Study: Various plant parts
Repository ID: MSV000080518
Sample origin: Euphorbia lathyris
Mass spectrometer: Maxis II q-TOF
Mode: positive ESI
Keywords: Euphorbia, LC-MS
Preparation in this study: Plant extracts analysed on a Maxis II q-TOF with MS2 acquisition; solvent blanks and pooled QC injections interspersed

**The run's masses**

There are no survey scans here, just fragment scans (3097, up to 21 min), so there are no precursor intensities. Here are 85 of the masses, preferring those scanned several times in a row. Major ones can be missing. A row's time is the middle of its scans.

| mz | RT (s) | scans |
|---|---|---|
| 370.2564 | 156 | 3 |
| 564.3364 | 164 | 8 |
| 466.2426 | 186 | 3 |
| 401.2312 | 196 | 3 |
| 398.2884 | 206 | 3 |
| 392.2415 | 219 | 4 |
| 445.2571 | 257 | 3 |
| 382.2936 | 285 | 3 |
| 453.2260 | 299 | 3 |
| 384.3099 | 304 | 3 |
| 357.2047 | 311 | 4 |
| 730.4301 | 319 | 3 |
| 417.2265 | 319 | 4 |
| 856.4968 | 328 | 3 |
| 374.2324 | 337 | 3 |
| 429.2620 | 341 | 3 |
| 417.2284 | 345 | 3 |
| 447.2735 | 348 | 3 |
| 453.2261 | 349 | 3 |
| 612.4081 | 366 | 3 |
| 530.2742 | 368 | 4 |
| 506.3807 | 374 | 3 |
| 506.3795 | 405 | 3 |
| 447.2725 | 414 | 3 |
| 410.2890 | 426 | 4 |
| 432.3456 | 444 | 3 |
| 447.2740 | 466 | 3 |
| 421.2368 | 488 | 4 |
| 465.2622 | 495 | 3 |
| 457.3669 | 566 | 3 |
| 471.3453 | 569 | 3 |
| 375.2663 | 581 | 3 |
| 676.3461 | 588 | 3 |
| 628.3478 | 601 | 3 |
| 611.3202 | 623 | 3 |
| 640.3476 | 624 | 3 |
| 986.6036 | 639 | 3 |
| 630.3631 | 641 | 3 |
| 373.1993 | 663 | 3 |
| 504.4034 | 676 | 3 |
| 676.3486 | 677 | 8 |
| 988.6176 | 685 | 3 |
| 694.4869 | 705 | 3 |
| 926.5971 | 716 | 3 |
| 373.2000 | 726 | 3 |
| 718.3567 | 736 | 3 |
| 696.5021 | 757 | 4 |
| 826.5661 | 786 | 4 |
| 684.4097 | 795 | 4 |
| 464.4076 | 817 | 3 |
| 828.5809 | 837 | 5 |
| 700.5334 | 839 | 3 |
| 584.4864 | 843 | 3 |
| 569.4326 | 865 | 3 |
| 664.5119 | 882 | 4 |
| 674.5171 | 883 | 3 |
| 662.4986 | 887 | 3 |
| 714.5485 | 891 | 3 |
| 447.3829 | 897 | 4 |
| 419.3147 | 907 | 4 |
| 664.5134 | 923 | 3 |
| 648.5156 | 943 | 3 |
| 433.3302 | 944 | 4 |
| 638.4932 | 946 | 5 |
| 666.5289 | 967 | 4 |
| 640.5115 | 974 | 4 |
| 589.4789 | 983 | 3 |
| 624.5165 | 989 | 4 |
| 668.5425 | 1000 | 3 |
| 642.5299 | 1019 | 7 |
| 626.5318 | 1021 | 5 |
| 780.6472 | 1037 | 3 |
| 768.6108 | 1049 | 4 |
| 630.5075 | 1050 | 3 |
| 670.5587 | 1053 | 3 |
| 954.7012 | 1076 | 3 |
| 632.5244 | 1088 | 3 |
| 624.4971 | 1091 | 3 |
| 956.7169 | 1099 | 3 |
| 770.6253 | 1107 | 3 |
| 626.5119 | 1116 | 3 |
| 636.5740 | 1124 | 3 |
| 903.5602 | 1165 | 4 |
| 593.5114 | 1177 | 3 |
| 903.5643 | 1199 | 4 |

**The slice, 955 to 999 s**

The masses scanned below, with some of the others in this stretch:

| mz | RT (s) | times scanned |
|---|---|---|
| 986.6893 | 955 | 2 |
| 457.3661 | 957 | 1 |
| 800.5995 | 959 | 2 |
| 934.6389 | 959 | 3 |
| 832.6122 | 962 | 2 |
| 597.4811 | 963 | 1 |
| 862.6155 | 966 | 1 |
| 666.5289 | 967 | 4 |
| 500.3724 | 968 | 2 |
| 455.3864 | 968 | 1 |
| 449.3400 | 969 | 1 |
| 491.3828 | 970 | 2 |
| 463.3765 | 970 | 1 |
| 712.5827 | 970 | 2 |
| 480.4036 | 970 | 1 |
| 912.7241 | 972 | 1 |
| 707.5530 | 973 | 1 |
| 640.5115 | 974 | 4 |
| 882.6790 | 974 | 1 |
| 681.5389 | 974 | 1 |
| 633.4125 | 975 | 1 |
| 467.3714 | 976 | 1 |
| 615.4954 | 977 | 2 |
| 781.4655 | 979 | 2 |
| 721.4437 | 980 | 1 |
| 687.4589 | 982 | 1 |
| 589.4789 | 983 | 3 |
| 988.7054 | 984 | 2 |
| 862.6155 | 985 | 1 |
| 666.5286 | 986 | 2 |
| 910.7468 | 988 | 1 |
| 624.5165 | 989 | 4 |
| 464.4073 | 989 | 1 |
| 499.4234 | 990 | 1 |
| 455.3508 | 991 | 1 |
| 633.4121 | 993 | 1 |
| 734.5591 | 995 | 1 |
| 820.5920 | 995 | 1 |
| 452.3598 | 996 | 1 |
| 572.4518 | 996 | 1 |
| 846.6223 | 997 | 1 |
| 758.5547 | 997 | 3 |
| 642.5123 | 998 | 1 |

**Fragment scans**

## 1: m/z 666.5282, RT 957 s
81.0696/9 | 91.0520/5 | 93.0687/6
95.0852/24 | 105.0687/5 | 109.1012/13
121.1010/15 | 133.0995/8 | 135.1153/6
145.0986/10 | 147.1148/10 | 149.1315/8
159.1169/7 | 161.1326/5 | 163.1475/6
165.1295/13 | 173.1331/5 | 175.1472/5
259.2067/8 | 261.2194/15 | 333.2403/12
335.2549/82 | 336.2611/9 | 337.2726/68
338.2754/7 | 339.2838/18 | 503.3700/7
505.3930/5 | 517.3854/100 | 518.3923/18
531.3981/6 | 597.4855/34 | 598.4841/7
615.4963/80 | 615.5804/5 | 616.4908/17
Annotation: Tentative composition C39H72NO7+.
Fragment ions:
m/z 616.4908 C38H66NO5+
m/z 518.3923 C32H54O5+•
m/z 337.2726 C21H37O3+
m/z 335.2549 C21H35O3+
m/z 333.2403 C21H33O3+
m/z 261.2194 C18H29O+
m/z 175.1472 C13H19+
m/z 163.1475 C12H19+
m/z 159.1169 C12H15+
m/z 135.1153 C10H15+
m/z 109.1012 C8H13+
m/z 105.0687 C8H9+
m/z 95.0852 C7H11+
m/z 93.0687 C7H9+
m/z 81.0696 C6H9+

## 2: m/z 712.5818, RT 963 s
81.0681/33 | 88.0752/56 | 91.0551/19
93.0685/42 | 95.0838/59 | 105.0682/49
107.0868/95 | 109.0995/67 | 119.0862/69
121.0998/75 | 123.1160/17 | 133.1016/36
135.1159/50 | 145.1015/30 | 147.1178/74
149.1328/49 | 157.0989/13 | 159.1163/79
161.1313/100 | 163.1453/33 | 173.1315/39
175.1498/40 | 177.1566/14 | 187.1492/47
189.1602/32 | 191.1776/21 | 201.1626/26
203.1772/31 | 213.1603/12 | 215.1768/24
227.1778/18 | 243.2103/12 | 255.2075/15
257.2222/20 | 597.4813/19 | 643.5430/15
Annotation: Tentative composition C45H78NO5+. This scan alone may not settle the call.

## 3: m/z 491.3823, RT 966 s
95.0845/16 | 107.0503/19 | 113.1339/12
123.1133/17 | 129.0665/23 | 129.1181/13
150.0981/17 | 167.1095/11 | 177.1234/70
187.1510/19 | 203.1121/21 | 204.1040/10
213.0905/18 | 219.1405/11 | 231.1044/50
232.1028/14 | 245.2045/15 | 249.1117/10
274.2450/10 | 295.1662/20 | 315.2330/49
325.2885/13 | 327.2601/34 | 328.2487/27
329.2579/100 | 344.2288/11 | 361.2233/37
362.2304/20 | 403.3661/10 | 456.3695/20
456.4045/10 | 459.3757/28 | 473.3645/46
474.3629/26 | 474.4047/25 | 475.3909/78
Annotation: Tentative composition C32H52NaO2+. This ion alone may not settle the call.

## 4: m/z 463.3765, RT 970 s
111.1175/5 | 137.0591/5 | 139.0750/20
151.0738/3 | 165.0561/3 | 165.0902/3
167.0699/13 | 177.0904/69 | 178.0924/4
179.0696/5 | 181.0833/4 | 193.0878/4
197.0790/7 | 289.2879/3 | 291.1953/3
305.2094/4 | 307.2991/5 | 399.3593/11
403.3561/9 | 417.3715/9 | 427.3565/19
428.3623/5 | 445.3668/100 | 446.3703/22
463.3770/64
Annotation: Ion formula C29H51O4+; adduct and structure open.
Fragment ions:
m/z 463.3770 precursor
m/z 445.3668 C29H49O3+ (loss of H2O)
m/z 427.3565 C29H47O2+ (loss of 2 H2O)
m/z 417.3715 C28H49O2+ (loss of CH2O2)
m/z 403.3561 C27H47O2+ (loss of C2H4O2)
m/z 399.3593 C28H47O+ (loss of CH2O2 + H2O)
m/z 307.2991 C21H39O+
m/z 197.0790 C10H13O4+
m/z 179.0696 C10H11O3+
m/z 177.0904 C11H13O2+
m/z 167.0699 C9H11O3+
m/z 139.0750 C8H11O2+
m/z 137.0591 C8H9O2+

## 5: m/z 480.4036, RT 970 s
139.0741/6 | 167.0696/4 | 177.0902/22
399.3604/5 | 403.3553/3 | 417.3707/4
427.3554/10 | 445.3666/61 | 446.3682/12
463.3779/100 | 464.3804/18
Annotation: Ion formula C29H54NO4+; adduct and structure open.
Fragment ions:
m/z 463.3779 C29H51O4+ (loss of NH3)
m/z 445.3666 C29H49O3+ (loss of H2O + NH3)
m/z 427.3554 C29H47O2+ (loss of 2 H2O + NH3)
m/z 417.3707 C28H49O2+ (loss of CH5NO2)
m/z 399.3604 C28H47O+
m/z 177.0902 C11H13O2+
m/z 167.0696 C9H11O3+
m/z 139.0741 C8H11O2+

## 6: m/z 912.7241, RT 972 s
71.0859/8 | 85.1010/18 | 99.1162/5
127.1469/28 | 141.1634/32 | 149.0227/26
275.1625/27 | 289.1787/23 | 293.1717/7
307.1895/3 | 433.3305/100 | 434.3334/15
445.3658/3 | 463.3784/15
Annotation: Fragments with one fitting formula: 141.1634 C10H21+, 127.1469 C9H19+, 85.1010 C6H13+, 71.0859 C5H11+. Formula: undetermined. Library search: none.

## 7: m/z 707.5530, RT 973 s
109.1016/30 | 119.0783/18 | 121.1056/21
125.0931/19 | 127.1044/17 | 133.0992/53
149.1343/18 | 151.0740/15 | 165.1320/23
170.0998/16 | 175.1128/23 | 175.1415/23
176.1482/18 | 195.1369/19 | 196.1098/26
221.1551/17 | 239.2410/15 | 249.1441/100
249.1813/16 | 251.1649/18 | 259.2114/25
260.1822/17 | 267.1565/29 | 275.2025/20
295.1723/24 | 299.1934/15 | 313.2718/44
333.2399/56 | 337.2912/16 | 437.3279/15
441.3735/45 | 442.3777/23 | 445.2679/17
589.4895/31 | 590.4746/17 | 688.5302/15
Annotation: Tentative composition C41H75N2O7+. This ion alone may not settle the call.

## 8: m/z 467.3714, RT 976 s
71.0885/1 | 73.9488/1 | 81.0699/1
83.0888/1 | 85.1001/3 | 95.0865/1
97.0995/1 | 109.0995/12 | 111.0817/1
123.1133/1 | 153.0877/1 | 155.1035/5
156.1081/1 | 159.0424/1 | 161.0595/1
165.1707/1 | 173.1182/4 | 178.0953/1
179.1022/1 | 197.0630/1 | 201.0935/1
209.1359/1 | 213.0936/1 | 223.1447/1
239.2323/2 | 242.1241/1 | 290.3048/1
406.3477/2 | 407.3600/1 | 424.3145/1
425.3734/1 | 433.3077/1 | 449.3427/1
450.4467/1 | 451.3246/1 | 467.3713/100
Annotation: Tentative composition C28H51O5+.
Fragment ions:
m/z 467.3713 precursor
m/z 209.1359 C9H21O5+
m/z 161.0595 C10H9O2+
m/z 159.0424 C10H7O2+
m/z 109.0995 C8H13+
m/z 85.1001 C6H13+
m/z 81.0699 C6H9+

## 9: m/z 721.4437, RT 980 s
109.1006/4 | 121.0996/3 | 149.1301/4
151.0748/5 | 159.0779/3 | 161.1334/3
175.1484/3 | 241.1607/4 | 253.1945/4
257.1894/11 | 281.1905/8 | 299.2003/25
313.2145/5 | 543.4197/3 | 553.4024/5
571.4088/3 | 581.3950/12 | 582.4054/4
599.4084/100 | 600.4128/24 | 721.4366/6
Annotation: Tentative composition C47H61O6+.
Fragment ions:
m/z 721.4366 precursor
m/z 599.4084 C40H55O4+
m/z 581.3950 C40H53O3+
m/z 553.4024 C39H53O2+
m/z 313.2145 C21H29O2+
m/z 299.2003 C20H27O2+
m/z 257.1894 C18H25O+
m/z 253.1945 C19H25+
m/z 151.0748 C9H11O2+

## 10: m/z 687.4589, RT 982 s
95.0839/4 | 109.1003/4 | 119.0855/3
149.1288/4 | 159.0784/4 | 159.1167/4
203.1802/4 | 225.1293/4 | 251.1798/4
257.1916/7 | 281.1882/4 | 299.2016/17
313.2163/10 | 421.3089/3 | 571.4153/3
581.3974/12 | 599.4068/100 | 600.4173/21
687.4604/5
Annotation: Tentative composition C44H63O6+.
Fragment ions:
m/z 687.4604 precursor
m/z 600.4173 C40H56O4+•
m/z 599.4068 C40H55O4+ (loss of C4H8O2)
m/z 581.3974 C40H53O3+
m/z 313.2163 C21H29O2+
m/z 109.1003 C8H13+

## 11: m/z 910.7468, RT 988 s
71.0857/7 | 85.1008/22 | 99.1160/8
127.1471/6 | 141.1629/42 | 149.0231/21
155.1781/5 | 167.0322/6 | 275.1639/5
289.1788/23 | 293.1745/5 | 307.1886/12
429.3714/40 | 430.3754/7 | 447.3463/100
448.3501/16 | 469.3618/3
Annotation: Fragments with one fitting formula: 141.1629 C10H21+, 127.1471 C9H19+, 99.1160 C7H15+, 85.1008 C6H13+, 71.0857 C5H11+. Formula: undetermined. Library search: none.

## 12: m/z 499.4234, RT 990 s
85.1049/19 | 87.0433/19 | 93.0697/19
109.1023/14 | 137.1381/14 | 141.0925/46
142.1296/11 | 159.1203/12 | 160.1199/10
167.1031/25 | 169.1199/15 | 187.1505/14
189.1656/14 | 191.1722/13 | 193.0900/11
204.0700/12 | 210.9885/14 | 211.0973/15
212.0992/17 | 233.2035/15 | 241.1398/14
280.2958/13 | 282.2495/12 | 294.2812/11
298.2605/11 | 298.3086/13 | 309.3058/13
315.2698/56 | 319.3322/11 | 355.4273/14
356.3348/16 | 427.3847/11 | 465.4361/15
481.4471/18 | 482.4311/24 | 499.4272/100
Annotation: Neutral losses: H2S to 465.4361. Fragments with one fitting formula: 93.0697 C7H9+, 87.0433 C4H7O2+. Formula: undetermined. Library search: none.

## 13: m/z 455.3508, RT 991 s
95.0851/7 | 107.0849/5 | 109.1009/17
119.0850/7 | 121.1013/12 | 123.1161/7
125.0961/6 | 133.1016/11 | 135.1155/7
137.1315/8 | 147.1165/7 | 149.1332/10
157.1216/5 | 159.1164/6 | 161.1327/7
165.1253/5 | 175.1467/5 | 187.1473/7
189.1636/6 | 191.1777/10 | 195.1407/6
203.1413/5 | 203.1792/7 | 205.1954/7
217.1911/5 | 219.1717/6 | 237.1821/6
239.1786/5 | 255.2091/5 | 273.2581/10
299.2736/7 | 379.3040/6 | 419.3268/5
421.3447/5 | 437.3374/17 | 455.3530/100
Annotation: Fragments with one fitting formula: 159.1164 C12H15+, 147.1165 C11H15+, 137.1315 C10H17+, 135.1155 C10H15+, 125.0961 C8H13O+, 123.1161 C9H15+, 119.0850 C9H11+, 109.1009 C8H13+, 107.0849 C8H11+, 95.0851 C7H11+. Formula: undetermined. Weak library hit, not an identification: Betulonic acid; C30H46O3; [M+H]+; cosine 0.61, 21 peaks. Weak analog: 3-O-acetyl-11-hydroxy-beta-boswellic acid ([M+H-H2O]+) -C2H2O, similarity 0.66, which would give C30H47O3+.

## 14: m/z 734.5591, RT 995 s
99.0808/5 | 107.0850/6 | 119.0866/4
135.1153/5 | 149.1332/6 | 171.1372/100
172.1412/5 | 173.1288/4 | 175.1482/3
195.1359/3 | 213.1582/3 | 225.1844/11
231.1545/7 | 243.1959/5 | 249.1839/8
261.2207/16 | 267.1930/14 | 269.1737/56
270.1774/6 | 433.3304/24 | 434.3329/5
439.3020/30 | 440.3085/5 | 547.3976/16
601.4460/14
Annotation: Fragments with one fitting formula: 107.0850 C8H11+, 99.0808 C6H11O+. Formula: undetermined. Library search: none.

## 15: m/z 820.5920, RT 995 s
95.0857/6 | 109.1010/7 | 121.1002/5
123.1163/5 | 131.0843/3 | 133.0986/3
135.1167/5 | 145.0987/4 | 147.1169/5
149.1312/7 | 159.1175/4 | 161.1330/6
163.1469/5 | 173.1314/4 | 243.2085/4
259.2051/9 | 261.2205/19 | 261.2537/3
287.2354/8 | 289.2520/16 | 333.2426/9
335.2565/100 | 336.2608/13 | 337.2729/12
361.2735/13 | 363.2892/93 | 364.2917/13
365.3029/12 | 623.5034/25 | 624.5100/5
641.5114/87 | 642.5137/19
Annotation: monogalactosyldiacylglycerol; MGDG 18:3_20:3; C47H78O10; [M+NH4]+.
Fragment ions:
m/z 641.5114 C41H69O5+
m/z 624.5100 C44H66NO+
m/z 365.3029 C23H41O3+
m/z 363.2892 C23H39O3+
m/z 361.2735 C23H37O3+
m/z 337.2729 C21H37O3+
m/z 335.2565 C21H35O3+
m/z 289.2520 C20H33O+
m/z 287.2354 C20H31O+
m/z 261.2205 C18H29O+
m/z 259.2051 C18H27O+
m/z 243.2085 C18H27+
m/z 163.1469 C12H19+
m/z 147.1169 C11H15+
m/z 135.1167 C10H15+
m/z 123.1163 C9H15+
m/z 109.1010 C8H13+
m/z 95.0857 C7H11+

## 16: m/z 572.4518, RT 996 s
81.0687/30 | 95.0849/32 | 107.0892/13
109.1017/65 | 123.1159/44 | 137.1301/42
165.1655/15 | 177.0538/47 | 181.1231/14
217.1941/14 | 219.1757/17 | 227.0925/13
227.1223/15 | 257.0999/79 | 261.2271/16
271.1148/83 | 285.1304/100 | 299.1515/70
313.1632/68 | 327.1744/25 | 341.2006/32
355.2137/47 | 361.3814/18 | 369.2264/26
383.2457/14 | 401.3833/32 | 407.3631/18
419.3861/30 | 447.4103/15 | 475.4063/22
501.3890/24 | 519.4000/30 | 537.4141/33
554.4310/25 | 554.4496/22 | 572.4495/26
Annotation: Neutral losses: H2O + NH3 to 537.4141. Fragments with one fitting formula: 123.1159 C9H15+, 95.0849 C7H11+, 81.0687 C6H9+. Formula: undetermined. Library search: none.

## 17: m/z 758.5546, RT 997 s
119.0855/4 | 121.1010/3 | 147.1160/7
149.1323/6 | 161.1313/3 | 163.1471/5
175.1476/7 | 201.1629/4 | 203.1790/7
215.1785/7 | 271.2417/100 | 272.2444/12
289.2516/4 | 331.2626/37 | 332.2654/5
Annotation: Likely formula C45H72O8 ([M+NH4]+, ion C45H76NO8+).
Fragment ions:
m/z 331.2626 C22H35O2+
m/z 271.2417 C20H31+
m/z 215.1785 C16H23+
m/z 203.1790 C15H23+
m/z 201.1629 C15H21+
m/z 175.1476 C13H19+
m/z 163.1471 C12H19+
m/z 147.1160 C11H15+
m/z 119.0855 C9H11+

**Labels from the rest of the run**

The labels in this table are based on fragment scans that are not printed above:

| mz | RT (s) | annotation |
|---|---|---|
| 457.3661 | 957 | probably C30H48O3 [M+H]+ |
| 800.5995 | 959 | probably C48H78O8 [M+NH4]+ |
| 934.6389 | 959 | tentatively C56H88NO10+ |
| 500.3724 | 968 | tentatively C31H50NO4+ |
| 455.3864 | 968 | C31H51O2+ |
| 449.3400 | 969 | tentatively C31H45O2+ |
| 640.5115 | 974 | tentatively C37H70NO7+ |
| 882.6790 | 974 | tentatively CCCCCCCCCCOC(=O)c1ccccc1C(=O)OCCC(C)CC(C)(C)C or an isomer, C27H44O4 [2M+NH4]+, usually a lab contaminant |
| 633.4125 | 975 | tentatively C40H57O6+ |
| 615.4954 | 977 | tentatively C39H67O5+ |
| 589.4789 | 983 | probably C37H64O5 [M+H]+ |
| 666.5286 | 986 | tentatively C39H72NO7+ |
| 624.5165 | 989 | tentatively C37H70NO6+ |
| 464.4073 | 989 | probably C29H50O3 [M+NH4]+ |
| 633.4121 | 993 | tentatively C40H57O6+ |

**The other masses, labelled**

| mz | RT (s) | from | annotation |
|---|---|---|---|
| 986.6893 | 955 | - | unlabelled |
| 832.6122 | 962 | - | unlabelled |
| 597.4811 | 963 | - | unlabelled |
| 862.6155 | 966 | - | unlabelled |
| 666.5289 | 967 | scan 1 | tentatively C39H72NO7+ |
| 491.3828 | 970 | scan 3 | tentatively C32H52NaO2+ |
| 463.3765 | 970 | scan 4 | C29H51O4+ |
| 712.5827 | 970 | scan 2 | tentatively C45H78NO5+ |
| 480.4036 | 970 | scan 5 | C29H54NO4+ |
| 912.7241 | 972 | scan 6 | unlabelled |
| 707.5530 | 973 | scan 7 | tentatively C41H75N2O7+ |
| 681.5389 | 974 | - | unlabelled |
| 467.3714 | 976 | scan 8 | tentatively C28H51O5+ |
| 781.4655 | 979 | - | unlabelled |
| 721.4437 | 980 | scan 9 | tentatively C47H61O6+ |
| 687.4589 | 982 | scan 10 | tentatively C44H63O6+ |
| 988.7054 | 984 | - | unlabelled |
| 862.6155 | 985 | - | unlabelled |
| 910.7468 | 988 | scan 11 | unlabelled |
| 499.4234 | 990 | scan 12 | unlabelled |
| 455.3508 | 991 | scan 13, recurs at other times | unlabelled (perhaps background, or a peak's tail) |
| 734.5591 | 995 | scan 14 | unlabelled |
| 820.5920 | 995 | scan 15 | MGDG 18:3_20:3, C47H78O10 [M+NH4]+ |
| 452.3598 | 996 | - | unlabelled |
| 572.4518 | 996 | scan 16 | unlabelled |
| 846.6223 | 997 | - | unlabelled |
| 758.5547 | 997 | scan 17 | probably C45H72O8 [M+NH4]+ |
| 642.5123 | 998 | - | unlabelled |